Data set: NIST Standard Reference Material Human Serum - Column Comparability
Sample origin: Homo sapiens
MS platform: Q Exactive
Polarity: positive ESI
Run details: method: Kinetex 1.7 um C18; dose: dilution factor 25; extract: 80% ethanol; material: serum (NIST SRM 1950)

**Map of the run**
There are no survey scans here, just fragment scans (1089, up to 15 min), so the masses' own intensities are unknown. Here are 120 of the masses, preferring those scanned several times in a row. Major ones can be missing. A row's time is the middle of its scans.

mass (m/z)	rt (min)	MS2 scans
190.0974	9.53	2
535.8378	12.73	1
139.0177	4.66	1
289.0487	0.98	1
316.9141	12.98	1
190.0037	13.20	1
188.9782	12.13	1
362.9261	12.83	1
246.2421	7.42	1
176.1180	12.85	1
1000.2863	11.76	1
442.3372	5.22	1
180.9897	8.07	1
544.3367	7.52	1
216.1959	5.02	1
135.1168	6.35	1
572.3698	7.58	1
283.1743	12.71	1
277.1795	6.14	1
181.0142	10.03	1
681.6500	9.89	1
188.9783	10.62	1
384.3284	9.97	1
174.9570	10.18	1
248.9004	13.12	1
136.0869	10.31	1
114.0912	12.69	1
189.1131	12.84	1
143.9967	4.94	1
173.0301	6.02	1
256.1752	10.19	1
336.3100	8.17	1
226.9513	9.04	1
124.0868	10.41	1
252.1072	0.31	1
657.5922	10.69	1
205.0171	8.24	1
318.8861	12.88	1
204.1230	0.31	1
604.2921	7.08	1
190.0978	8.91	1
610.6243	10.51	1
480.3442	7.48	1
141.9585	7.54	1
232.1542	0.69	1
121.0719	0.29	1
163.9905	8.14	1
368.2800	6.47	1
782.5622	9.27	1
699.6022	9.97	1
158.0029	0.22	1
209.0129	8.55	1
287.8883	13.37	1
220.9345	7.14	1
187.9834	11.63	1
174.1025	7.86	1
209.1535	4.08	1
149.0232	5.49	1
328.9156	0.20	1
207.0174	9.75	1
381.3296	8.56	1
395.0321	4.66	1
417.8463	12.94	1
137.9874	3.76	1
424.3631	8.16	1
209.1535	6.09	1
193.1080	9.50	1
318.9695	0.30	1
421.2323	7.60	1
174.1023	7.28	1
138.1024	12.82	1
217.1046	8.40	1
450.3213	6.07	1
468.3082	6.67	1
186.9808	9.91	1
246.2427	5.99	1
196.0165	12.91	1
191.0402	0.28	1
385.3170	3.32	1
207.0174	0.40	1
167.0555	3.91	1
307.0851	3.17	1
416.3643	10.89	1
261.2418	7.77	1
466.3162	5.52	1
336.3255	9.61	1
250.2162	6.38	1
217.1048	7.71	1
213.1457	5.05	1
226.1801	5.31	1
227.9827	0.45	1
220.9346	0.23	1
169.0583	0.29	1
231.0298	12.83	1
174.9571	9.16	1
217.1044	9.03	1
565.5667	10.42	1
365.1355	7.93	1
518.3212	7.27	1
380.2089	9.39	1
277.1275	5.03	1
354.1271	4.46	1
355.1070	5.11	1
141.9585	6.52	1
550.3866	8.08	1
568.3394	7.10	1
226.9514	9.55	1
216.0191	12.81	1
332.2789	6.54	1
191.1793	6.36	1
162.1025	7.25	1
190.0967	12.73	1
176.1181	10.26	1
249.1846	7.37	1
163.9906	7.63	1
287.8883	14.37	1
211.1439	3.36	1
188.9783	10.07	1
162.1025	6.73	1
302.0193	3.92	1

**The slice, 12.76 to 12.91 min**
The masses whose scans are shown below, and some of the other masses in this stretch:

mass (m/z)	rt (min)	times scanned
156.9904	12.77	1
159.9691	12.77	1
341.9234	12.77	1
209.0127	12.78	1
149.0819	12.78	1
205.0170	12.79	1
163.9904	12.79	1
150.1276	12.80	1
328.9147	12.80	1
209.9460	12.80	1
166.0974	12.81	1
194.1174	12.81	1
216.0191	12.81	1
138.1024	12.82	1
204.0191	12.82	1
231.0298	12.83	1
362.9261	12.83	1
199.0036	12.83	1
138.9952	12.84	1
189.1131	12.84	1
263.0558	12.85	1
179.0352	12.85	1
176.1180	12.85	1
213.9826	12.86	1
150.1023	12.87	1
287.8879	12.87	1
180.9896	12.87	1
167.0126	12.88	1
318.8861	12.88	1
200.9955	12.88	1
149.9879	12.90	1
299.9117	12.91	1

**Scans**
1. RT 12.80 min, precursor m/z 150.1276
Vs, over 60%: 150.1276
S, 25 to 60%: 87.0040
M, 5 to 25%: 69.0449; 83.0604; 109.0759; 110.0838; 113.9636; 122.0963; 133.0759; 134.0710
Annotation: The ion is C10H16N+. A better scan would help confirm this.

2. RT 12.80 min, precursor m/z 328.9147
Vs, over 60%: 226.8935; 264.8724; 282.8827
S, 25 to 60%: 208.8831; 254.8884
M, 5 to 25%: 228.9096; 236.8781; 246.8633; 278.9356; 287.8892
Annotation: Reads as inorganic or metal-containing ion. Estimated probability 0.80.

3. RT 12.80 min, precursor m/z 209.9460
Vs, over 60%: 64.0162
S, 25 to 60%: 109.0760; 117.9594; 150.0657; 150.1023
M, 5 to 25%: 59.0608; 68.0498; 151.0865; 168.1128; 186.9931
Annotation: Reads as inorganic or metal-containing ion. A better scan would help confirm this. Estimated probability 0.78.

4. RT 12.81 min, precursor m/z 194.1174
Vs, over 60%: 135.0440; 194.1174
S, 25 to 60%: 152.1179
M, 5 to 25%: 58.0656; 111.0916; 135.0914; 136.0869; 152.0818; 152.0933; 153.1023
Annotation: The ion is C11H16NO2+. A better scan would help confirm this.

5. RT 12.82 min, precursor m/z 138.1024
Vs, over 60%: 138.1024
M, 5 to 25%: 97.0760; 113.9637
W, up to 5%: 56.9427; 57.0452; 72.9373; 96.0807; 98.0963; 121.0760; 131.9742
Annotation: The ion is C7H12N3+.

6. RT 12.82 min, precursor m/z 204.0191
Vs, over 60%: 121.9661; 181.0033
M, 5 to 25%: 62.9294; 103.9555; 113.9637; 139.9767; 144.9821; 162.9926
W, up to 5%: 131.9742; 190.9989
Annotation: Reads as metal adduct ion. Estimated probability 0.71.

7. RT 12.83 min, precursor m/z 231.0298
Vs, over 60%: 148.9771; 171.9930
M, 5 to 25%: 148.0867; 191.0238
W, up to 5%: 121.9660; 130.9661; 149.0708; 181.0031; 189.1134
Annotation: Reads as iron adduct ion (FeC6H13N3O3+). Estimated probability 0.72.

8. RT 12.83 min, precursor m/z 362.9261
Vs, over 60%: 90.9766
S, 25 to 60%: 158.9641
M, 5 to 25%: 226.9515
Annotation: Reads as salt cluster ion. Estimated probability 0.94.

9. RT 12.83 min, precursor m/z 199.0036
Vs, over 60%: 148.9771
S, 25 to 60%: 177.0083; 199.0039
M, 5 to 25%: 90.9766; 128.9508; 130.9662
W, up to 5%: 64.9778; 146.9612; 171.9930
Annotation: Reads as inorganic or metal-containing ion. Estimated probability 0.80.

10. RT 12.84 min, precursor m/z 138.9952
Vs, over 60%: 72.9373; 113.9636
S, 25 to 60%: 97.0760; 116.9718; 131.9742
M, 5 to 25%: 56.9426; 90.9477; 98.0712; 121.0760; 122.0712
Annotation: Reads as inorganic or metal-containing ion. Estimated probability 0.80.

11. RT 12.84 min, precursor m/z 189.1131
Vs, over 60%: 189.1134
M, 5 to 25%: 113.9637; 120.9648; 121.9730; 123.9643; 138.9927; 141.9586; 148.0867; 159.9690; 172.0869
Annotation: The ion is C10H13N4+. A better scan would help confirm this.

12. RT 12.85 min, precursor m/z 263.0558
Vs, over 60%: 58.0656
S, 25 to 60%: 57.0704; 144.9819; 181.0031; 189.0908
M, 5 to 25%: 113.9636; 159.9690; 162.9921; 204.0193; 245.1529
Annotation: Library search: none. No confident formula.

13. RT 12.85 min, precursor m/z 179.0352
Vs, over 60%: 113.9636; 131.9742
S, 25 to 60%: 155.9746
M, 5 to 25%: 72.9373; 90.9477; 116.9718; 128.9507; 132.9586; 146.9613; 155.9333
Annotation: Reads as inorganic or metal-containing ion. Estimated probability 0.80.

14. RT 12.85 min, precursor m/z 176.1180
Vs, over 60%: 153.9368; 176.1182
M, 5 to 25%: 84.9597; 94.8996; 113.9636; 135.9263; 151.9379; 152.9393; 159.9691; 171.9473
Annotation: Best ion formula, uncertain: C10H14N3+. A better scan would help confirm this.

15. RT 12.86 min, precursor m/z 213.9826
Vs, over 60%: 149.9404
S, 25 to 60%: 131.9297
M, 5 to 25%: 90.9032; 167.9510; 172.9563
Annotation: Reads as inorganic or metal-containing ion. Estimated probability 0.80.

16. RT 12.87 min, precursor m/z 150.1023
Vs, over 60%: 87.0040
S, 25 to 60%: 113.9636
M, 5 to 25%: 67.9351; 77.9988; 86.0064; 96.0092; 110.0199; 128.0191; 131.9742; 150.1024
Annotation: The ion is C8H12N3+. A better scan would help confirm this. Some main peaks are unassigned, so the spectrum may be mixed.

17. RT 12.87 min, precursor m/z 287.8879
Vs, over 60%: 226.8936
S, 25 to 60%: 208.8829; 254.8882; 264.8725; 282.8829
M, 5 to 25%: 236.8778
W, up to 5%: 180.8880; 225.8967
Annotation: Reads as inorganic or metal-containing ion. Estimated probability 0.80.

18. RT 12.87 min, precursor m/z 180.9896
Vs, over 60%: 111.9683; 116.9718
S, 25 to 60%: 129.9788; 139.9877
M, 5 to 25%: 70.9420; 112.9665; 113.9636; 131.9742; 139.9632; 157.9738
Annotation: Reads as inorganic or metal-containing ion. Estimated probability 0.80.

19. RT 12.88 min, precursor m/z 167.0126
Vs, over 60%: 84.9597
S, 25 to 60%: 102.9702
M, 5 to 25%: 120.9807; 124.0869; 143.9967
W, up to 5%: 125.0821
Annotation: Reads as inorganic or metal-containing ion. Estimated probability 0.80.

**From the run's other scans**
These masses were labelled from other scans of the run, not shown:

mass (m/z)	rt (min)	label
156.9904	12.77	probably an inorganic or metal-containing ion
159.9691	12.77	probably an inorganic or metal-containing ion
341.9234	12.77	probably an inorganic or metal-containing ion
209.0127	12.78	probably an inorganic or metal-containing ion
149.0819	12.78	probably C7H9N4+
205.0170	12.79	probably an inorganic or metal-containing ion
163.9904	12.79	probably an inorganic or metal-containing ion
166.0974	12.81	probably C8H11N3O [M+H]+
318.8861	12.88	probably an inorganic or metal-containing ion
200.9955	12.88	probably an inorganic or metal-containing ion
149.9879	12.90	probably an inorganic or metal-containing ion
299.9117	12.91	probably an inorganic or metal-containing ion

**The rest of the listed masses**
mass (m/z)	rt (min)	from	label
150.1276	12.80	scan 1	probably C10H16N+
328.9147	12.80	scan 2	probably an inorganic or metal-containing ion
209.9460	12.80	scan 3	probably an inorganic or metal-containing ion
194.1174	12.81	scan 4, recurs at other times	probably C11H16NO2+ (perhaps background, or a peak's tail)
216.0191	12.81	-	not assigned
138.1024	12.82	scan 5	probably C7H12N3+
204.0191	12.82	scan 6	probably a metal adduct ion
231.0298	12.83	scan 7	probably an iron adduct ion
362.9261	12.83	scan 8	probably a salt cluster ion
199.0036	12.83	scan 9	probably an inorganic or metal-containing ion
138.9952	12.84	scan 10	probably an inorganic or metal-containing ion
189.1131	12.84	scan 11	probably C10H13N4+
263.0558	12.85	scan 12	not assigned
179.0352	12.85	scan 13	probably an inorganic or metal-containing ion
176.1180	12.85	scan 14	tentatively C10H14N3+
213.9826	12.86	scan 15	probably an inorganic or metal-containing ion
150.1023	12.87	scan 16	probably C8H12N3+ (the spectrum may be mixed)
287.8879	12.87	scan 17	probably an inorganic or metal-containing ion
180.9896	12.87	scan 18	probably an inorganic or metal-containing ion
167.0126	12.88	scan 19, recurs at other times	probably an inorganic or metal-containing ion (perhaps background, or a peak's tail)